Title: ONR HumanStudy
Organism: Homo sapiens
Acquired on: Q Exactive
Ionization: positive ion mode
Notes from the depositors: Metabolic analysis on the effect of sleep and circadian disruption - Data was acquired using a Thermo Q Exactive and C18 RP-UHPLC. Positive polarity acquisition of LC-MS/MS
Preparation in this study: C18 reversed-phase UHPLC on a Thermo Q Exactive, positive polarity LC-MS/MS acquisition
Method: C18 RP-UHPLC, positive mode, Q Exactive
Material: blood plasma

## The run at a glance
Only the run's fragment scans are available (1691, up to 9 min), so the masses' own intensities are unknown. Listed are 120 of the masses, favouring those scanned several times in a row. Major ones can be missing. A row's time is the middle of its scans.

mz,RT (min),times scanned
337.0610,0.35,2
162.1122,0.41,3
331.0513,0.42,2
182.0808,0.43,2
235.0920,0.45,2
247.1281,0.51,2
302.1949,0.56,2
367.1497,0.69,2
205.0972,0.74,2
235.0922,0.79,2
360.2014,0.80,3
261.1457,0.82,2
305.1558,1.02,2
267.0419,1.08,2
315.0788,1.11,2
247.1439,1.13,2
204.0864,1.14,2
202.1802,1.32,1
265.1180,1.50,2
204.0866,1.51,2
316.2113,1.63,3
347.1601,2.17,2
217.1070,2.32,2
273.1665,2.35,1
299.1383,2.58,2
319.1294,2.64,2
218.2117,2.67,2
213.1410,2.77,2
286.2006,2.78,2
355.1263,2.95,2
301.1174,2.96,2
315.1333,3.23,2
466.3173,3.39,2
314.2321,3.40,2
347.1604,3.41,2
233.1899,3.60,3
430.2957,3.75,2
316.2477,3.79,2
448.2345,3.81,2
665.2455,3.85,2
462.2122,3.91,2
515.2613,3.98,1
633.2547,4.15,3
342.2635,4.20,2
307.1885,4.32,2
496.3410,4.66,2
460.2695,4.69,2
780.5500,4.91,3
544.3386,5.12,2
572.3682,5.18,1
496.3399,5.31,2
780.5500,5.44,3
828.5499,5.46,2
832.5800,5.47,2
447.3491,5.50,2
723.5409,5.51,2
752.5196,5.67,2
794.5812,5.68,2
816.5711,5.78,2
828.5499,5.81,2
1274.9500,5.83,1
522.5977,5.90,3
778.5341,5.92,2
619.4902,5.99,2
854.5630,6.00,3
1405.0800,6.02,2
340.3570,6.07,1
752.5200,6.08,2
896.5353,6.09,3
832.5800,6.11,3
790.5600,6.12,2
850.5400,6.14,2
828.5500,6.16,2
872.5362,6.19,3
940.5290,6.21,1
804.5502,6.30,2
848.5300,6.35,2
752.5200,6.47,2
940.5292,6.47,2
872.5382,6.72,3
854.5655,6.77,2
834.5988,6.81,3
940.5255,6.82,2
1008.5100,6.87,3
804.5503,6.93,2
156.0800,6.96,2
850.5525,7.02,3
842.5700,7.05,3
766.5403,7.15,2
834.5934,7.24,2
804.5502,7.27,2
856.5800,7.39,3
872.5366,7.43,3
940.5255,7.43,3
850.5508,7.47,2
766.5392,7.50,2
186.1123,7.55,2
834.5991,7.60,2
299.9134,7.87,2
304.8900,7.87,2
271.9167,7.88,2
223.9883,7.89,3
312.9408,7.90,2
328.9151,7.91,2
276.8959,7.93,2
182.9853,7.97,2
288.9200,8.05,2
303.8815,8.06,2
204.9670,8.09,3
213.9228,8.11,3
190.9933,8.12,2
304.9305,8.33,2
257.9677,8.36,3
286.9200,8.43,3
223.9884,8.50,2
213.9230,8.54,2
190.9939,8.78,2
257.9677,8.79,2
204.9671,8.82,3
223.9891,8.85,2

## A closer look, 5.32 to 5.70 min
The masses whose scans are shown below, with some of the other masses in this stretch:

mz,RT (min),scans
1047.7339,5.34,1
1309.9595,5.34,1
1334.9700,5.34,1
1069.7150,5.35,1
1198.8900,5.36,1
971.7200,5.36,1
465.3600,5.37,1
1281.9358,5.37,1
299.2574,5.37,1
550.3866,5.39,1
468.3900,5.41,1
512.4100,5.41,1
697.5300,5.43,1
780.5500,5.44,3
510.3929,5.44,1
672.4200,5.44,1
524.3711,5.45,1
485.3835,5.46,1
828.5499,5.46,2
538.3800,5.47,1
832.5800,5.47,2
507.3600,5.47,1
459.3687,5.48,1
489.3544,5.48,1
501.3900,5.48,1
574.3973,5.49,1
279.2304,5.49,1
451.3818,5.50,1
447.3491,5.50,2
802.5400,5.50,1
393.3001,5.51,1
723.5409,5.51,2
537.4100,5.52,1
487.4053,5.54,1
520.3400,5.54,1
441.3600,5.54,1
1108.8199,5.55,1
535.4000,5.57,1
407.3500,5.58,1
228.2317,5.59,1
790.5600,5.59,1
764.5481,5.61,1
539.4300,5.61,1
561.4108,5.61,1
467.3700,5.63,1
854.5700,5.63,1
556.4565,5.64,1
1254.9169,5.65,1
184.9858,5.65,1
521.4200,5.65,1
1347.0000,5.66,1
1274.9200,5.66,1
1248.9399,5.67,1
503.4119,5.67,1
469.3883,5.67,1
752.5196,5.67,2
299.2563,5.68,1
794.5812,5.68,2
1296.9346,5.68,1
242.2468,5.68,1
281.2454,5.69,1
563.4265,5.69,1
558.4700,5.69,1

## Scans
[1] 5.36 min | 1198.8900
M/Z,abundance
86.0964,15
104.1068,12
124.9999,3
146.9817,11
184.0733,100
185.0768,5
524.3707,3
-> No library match. No confident formula. Small ions: 104.1068 C5H14NO+, 86.0964 C5H12N+.

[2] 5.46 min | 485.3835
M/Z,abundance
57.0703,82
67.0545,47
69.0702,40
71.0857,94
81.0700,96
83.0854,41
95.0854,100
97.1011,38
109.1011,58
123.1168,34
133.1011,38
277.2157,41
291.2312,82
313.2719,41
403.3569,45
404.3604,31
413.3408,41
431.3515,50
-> Likely formula C28H52O6 ([M+H]+, ion C28H53O6+). Estimated probability 0.85.
Peak assignments: 431.3515 = C28H47O3+; 413.3408 = C28H45O2+; 403.3569 = C27H47O2+; 313.2719 = C19H37O3+; 133.1011 = C10H13+; 123.1168 = C9H15+; 109.1011 = C8H13+; 97.1011 = C7H13+; 95.0854 = C7H11+; 83.0854 = C6H11+; 81.0700 = C6H9+; 71.0857 = C5H11+; 69.0702 = C5H9+; 67.0545 = C5H7+; 57.0703 = C4H9+

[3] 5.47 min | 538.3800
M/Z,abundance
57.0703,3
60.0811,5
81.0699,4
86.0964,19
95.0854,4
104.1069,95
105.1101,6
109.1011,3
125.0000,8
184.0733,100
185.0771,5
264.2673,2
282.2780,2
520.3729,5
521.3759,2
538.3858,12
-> A weak lead: LPC 19:1, C27H54NO7P, [M+H]+. What was isolated is the M+2 isotope of that ion. Estimated probability 0.53.

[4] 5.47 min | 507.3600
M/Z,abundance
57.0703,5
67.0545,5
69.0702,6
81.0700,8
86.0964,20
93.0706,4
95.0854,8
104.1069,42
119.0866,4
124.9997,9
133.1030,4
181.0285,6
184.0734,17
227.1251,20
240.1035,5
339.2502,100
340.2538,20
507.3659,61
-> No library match. No confident formula. Small ions: 104.1069 C5H14NO+, 95.0854 C7H11+, 86.0964 C5H12N+, 81.0700 C6H9+, 69.0702 C5H9+, 67.0545 C5H7+, 57.0703 C4H9+. Possible markers: 104.1069 (choline).

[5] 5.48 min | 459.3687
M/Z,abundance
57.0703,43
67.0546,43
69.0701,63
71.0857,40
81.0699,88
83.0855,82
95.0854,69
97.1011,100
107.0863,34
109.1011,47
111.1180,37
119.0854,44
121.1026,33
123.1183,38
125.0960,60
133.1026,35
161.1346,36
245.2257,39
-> Tentative composition C26H51O6+. Estimated probability 0.69.
Peak assignments: 245.2257 = C18H29+; 125.0960 = C8H13O+; 119.0854 = C9H11+; 109.1011 = C8H13+; 107.0863 = C8H11+; 97.1011 = C7H13+; 95.0854 = C7H11+; 83.0855 = C6H11+; 81.0699 = C6H9+; 71.0857 = C5H11+; 69.0701 = C5H9+; 67.0546 = C5H7+; 57.0703 = C4H9+

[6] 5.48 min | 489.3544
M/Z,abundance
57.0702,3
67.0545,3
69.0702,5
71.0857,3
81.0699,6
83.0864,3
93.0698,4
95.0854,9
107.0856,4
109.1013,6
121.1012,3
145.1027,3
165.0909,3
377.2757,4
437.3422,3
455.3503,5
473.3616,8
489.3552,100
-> Composition C30H49O5+; not identified further. A better scan would help confirm this. Estimated probability 0.95.
Peak assignments: 489.3552 = C30H49O5+ (precursor); 165.0909 = C10H13O2+; 121.1012 = C9H13+; 109.1013 = C8H13+; 107.0856 = C8H11+; 95.0854 = C7H11+; 93.0698 = C7H9+; 83.0864 = C6H11+; 81.0699 = C6H9+; 71.0857 = C5H11+; 69.0702 = C5H9+; 67.0545 = C5H7+; 57.0702 = C4H9+

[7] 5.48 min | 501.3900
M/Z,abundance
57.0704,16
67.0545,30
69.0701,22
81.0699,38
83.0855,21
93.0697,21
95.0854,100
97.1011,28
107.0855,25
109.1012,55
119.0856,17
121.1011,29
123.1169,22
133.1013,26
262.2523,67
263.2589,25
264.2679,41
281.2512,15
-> Tentative composition C32H53O4+. Estimated probability 0.69.
Peak assignments: 133.1013 = C10H13+; 123.1169 = C9H15+; 121.1011 = C9H13+; 119.0856 = C9H11+; 109.1012 = C8H13+; 107.0855 = C8H11+; 97.1011 = C7H13+; 95.0854 = C7H11+; 93.0697 = C7H9+; 83.0855 = C6H11+; 81.0699 = C6H9+; 69.0701 = C5H9+; 67.0545 = C5H7+; 57.0704 = C4H9+

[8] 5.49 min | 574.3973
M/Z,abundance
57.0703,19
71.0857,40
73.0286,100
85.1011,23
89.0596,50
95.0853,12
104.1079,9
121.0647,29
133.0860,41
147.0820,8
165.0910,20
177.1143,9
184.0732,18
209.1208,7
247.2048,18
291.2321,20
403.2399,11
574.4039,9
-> [M+NH4]+ of C30H52O9; a weak lead is CCCCCCCCCc1ccc(OCCOCCOCCOCCOCCOCCOCCC(=O)O)cc1 or something close to it. Estimated probability 0.52.
Peak assignments: 291.2321 = C19H31O2+; 247.2048 = C17H27O+; 165.0910 = C10H13O2+; 133.0860 = C6H13O3+; 121.0647 = C8H9O+; 95.0853 = C7H11+; 89.0596 = C4H9O2+; 85.1011 = C6H13+; 73.0286 = C3H5O2+; 71.0857 = C5H11+; 57.0703 = C4H9+
Candidates for C30H52O9 [M+NH4]+, with the chance of each: CCCCCCCCCc1ccc(OCCOCCOCCOCCOCCOCCOCCC(=O)O)cc1 (21%); CCCCCCCCCc1ccc(OCCOCCOCCOCCOCCOCCOCCOC=O)cc1 (in silico) (5%); something else (74%)

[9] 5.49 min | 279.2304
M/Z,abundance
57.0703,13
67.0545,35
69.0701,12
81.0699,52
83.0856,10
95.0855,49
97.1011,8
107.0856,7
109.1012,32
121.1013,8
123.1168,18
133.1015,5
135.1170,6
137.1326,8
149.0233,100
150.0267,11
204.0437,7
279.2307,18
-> Composition C18H31O2+; not identified further. Estimated probability 1.00. Class: Fatty Acyls.
Peak assignments: 279.2307 = C18H31O2+ (precursor); 137.1326 = C10H17+; 135.1170 = C10H15+; 133.1015 = C10H13+; 123.1168 = C9H15+; 121.1013 = C9H13+; 109.1012 = C8H13+; 107.0856 = C8H11+; 97.1011 = C7H13+; 95.0855 = C7H11+; 83.0856 = C6H11+; 81.0699 = C6H9+; 69.0701 = C5H9+; 67.0545 = C5H7+; 57.0703 = C4H9+

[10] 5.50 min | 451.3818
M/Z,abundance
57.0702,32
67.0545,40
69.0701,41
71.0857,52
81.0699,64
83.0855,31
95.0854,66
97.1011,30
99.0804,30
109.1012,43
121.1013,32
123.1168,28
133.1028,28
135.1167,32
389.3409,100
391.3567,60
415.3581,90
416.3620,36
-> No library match. No confident formula. Small ions: 135.1167 C10H15+, 123.1168 C9H15+, 121.1013 C9H13+, 109.1012 C8H13+, 97.1011 C7H13+, 95.0854 C7H11+, 83.0855 C6H11+, 81.0699 C6H9+, 71.0857 C5H11+, 69.0701 C5H9+, 67.0545 C5H7+, 57.0702 C4H9+.

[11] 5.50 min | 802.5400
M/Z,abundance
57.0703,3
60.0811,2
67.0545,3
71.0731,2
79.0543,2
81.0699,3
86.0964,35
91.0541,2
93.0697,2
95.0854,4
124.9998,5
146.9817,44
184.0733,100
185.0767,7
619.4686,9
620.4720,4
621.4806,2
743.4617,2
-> Tentative composition C44H78NNaO8P+. Estimated probability 0.74.
Peak assignments: 146.9817 = C2H5NaO4P+; 86.0964 = C5H12N+

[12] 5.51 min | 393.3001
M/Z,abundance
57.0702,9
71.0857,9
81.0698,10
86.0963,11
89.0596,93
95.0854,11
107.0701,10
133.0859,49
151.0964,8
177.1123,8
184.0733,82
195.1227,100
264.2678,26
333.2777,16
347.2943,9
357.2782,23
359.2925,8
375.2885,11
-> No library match. No confident formula. Losses from the precursor: H2O to 375.2885, 2 H2O to 357.2782, C2H4O2 to 333.2777. Small ions: 107.0701 C4H11O3+, 95.0854 C7H11+, 89.0596 C4H9O2+, 86.0963 C5H12N+, 81.0698 C6H9+, 71.0857 C5H11+, 57.0702 C4H9+. Possible markers: 89.0596 (polyethylene glycol unit).

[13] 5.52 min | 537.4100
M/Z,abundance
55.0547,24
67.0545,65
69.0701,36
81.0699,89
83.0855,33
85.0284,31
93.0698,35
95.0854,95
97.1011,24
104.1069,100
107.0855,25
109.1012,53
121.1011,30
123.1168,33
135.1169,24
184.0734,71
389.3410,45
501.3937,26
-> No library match. Tentative formulas, best first: C27H57N2O8+ 0.16. Small ions: 135.1169 C10H15+, 123.1168 C9H15+, 121.1011 C9H13+, 109.1012 C8H13+, 107.0855 C8H11+, 104.1069 C5H14NO+, 97.1011 C7H13+, 95.0854 C7H11+, 93.0698 C7H9+, 85.0284 C4H5O2+, 83.0855 C6H11+, 81.0699 C6H9+, 69.0701 C5H9+, 67.0545 C5H7+, 55.0547 C4H7+. Possible markers: 104.1069 (choline).

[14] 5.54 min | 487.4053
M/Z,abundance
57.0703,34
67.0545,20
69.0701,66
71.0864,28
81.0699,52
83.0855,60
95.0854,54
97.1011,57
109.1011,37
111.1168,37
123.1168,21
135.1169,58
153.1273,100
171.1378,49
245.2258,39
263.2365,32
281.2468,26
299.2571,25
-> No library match. No confident formula. Small ions: 135.1169 C10H15+, 123.1168 C9H15+, 111.1168 C8H15+, 109.1011 C8H13+, 97.1011 C7H13+, 95.0854 C7H11+, 83.0855 C6H11+, 81.0699 C6H9+, 71.0864 C5H11+, 69.0701 C5H9+, 67.0545 C5H7+, 57.0703 C4H9+.

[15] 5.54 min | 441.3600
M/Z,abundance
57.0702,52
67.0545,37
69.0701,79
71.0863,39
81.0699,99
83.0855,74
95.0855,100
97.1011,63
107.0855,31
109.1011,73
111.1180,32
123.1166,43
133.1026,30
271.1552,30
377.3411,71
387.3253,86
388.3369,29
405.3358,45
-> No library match. No confident formula. Small ions: 123.1166 C9H15+, 109.1011 C8H13+, 107.0855 C8H11+, 97.1011 C7H13+, 95.0855 C7H11+, 83.0855 C6H11+, 81.0699 C6H9+, 71.0863 C5H11+, 69.0701 C5H9+, 67.0545 C5H7+, 57.0702 C4H9+.

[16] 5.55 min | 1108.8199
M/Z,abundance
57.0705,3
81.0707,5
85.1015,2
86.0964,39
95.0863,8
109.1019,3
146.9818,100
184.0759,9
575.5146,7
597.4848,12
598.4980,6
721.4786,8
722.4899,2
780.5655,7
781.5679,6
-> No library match. No confident formula. Small ions: 95.0863 C7H11+, 86.0964 C5H12N+, 81.0707 C6H9+.

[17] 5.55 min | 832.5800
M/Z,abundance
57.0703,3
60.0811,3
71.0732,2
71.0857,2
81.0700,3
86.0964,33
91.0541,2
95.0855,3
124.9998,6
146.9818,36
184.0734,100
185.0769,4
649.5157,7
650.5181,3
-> Tentative composition C46H84NNaO8P+. Estimated probability 0.81.
Peak assignments: 146.9818 = C2H5NaO4P+; 86.0964 = C5H12N+

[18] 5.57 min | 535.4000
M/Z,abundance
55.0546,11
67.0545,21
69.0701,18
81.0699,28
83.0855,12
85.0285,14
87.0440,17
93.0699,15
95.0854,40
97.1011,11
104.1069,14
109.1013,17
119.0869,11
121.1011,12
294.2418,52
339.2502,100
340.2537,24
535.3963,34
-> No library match. No confident formula. Small ions: 121.1011 C9H13+, 109.1013 C8H13+, 104.1069 C5H14NO+, 97.1011 C7H13+, 95.0854 C7H11+, 93.0699 C7H9+, 87.0440 C4H7O2+, 85.0285 C4H5O2+, 83.0855 C6H11+, 81.0699 C6H9+, 69.0701 C5H9+, 67.0545 C5H7+, 55.0546 C4H7+.

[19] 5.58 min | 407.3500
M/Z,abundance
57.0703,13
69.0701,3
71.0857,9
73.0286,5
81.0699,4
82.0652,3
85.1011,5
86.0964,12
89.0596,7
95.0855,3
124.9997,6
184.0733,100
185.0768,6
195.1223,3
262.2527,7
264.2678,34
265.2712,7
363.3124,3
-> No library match. No confident formula. Small ions: 89.0596 C4H9O2+, 86.0964 C5H12N+, 85.1011 C6H13+, 71.0857 C5H11+, 57.0703 C4H9+.

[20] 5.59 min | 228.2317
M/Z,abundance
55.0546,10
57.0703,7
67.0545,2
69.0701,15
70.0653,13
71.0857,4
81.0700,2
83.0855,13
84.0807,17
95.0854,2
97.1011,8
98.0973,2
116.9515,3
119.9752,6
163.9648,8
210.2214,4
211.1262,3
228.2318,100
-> Likely formula C14H29NO ([M+H]+, ion C14H30NO+). Estimated probability 0.89.
Peak assignments: 228.2318 = C14H30NO+ (precursor); 210.2214 = C14H28N+; 98.0973 = C6H12N+; 97.1011 = C7H13+; 95.0854 = C7H11+; 84.0807 = C5H10N+; 83.0855 = C6H11+; 81.0700 = C6H9+; 71.0857 = C5H11+; 70.0653 = C4H8N+; 69.0701 = C5H9+; 67.0545 = C5H7+; 57.0703 = C4H9+; 55.0546 = C4H7+

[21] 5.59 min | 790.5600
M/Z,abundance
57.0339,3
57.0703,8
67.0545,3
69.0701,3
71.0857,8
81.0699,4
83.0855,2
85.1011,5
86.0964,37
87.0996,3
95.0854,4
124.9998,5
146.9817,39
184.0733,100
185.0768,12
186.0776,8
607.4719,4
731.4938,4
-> Likely formula C42H80NO10P ([M+H]+, ion C42H81NO10P+). Estimated probability 0.79. Class: Glycerophospholipids. A better scan would help confirm this.
Peak assignments: 184.0733 = C5H15NO4P+; 124.9998 = C2H6O4P+; 86.0964 = C5H12N+; 85.1011 = C6H13+; 71.0857 = C5H11+; 57.0703 = C4H9+

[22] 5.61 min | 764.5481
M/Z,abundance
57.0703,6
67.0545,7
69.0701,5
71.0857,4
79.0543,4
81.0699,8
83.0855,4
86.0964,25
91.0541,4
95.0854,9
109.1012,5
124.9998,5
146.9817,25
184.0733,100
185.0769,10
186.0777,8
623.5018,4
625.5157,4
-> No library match. No confident formula. Small ions: 95.0854 C7H11+, 86.0964 C5H12N+, 81.0699 C6H9+, 67.0545 C5H7+, 57.0703 C4H9+.

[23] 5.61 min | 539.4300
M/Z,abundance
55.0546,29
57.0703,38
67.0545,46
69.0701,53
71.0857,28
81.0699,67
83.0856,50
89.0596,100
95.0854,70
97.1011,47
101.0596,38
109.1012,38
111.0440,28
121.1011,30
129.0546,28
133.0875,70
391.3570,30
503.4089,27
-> Tentative composition C32H59O6+. This ion alone may not settle the call. Estimated probability 0.51.
Peak assignments: 503.4089 = C32H55O4+; 391.3570 = C26H47O2+; 129.0546 = C6H9O3+; 121.1011 = C9H13+; 111.0440 = C6H7O2+; 109.1012 = C8H13+; 101.0596 = C5H9O2+; 97.1011 = C7H13+; 95.0854 = C7H11+; 83.0856 = C6H11+; 81.0699 = C6H9+; 71.0857 = C5H11+; 69.0701 = C5H9+; 67.0545 = C5H7+; 57.0703 = C4H9+; 55.0546 = C4H7+

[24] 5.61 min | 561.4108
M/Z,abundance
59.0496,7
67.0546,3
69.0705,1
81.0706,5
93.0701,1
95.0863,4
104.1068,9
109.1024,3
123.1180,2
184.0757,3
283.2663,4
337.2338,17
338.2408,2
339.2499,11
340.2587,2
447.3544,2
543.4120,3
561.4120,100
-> Tentative composition C32H58NaO6+. A better scan would help confirm this. Estimated probability 0.72.
Peak assignments: 561.4120 = C32H58NaO6+ (precursor); 339.2499 = C18H36NaO4+; 337.2338 = C18H34NaO4+; 95.0863 = C7H11+; 93.0701 = C7H9+; 81.0706 = C6H9+; 69.0705 = C5H9+; 67.0546 = C5H7+; 59.0496 = C3H7O+

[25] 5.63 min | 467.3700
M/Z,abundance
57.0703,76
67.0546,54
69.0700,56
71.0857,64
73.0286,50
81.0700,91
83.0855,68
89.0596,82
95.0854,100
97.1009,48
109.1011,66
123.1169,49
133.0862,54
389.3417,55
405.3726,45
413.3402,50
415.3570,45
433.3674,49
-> Tentative composition C28H51O5+. A better scan would help confirm this. Estimated probability 0.58.
Peak assignments: 413.3402 = C28H45O2+; 405.3726 = C27H49O2+; 389.3417 = C26H45O2+; 123.1169 = C9H15+; 109.1011 = C8H13+; 97.1009 = C7H13+; 95.0854 = C7H11+; 83.0855 = C6H11+; 81.0700 = C6H9+; 73.0286 = C3H5O2+; 71.0857 = C5H11+; 69.0700 = C5H9+; 67.0546 = C5H7+; 57.0703 = C4H9+

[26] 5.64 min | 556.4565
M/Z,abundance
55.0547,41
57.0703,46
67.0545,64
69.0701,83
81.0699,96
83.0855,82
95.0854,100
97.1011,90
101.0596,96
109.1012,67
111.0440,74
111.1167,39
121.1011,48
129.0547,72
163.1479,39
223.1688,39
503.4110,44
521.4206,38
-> Tentative composition C32H62NO6+. Estimated probability 0.75.
Peak assignments: 521.4206 = C32H57O5+; 503.4110 = C32H55O4+; 223.1688 = C14H23O2+; 163.1479 = C12H19+; 129.0547 = C6H9O3+; 121.1011 = C9H13+; 111.1167 = C8H15+; 111.0440 = C6H7O2+; 109.1012 = C8H13+; 101.0596 = C5H9O2+; 97.1011 = C7H13+; 95.0854 = C7H11+; 83.0855 = C6H11+; 81.0699 = C6H9+; 69.0701 = C5H9+; 67.0545 = C5H7+; 57.0703 = C4H9+; 55.0547 = C4H7+

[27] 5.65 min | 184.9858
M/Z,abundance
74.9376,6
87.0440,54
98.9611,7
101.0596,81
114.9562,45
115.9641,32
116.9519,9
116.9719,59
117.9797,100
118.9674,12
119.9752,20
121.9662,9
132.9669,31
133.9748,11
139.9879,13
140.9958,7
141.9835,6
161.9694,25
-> Likely inorganic or metal-containing ion. Estimated probability 0.80.

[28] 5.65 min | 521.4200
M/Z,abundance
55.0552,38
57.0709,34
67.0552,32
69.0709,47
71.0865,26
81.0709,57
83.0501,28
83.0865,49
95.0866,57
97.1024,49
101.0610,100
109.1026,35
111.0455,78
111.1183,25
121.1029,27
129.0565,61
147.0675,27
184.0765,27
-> Tentative composition C32H57O5+. A better scan would help confirm this.

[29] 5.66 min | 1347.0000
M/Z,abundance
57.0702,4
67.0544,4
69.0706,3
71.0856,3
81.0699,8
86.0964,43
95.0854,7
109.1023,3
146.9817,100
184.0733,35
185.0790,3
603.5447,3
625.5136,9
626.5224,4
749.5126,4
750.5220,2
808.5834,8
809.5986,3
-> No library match. No confident formula. Small ions: 95.0854 C7H11+, 86.0964 C5H12N+, 81.0699 C6H9+.

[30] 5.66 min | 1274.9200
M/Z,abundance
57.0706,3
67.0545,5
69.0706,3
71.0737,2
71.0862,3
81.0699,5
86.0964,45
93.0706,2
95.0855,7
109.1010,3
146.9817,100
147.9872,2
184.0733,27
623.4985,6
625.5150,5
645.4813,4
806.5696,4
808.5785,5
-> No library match. No confident formula. Small ions: 95.0855 C7H11+, 86.0964 C5H12N+, 81.0699 C6H9+.

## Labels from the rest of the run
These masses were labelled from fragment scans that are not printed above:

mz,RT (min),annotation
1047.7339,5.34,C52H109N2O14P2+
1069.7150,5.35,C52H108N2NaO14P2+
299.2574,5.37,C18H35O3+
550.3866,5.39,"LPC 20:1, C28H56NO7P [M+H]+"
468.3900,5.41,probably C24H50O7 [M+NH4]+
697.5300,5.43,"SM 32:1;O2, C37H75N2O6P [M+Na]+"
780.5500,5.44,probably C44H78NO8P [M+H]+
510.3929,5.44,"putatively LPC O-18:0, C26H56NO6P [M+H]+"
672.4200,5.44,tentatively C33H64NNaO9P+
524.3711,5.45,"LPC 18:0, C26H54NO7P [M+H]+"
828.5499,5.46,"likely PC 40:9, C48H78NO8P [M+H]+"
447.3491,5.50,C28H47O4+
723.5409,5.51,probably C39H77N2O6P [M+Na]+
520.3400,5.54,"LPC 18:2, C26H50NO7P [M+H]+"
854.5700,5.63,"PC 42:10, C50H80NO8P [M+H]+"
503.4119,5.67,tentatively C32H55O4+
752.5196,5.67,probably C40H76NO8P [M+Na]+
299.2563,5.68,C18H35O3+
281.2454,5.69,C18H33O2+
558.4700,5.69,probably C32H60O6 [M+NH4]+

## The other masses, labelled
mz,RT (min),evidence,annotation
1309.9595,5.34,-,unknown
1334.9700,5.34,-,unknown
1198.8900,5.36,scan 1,unknown
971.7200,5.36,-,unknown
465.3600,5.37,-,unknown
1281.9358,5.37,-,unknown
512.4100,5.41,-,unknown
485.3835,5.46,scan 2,probably C28H52O6 [M+H]+
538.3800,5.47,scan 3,perhaps an isotope peak of C27H55NO7P+
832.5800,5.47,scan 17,tentatively C46H84NNaO8P+
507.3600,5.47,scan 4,unknown
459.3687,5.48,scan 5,tentatively C26H51O6+
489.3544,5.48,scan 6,probably C30H49O5+
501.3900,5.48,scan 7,tentatively C32H53O4+
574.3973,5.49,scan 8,"tentatively CCCCCCCCCc1ccc(OCCOCCOCCOCCOCCOCCOCCC(=O)O)cc1 or an isomer, C30H52O9 [M+NH4]+, usually a lab contaminant"
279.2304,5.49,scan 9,C18H31O2+
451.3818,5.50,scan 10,unknown
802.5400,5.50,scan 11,tentatively C44H78NNaO8P+
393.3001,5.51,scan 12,unknown
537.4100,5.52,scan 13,unknown
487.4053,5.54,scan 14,unknown
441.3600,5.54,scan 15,unknown
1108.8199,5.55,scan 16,unknown
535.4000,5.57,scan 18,unknown
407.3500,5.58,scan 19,unknown
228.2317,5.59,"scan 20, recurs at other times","probably C14H29NO [M+H]+ (perhaps background, or a peak's tail)"
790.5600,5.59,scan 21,probably C42H80NO10P [M+H]+
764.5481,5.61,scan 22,unknown
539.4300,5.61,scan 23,tentatively C32H59O6+
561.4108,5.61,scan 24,tentatively C32H58NaO6+
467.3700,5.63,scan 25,tentatively C28H51O5+
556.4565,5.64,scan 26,tentatively C32H62NO6+
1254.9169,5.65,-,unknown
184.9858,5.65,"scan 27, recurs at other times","probably an inorganic or metal-containing ion (perhaps background, or a peak's tail)"
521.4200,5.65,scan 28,tentatively C32H57O5+
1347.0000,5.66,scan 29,unknown
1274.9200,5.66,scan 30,unknown
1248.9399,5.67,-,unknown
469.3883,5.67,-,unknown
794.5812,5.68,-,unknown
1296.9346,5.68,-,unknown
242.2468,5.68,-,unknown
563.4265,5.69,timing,probably [M+Na]+ of the molecule that gives 558.4700 (C32H60O6)

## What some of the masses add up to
- At 5.69 min, 2 masses probably come from one molecule, C32H60O6: 558.4700 [M+NH4]+ and 563.4265 [M+Na]+.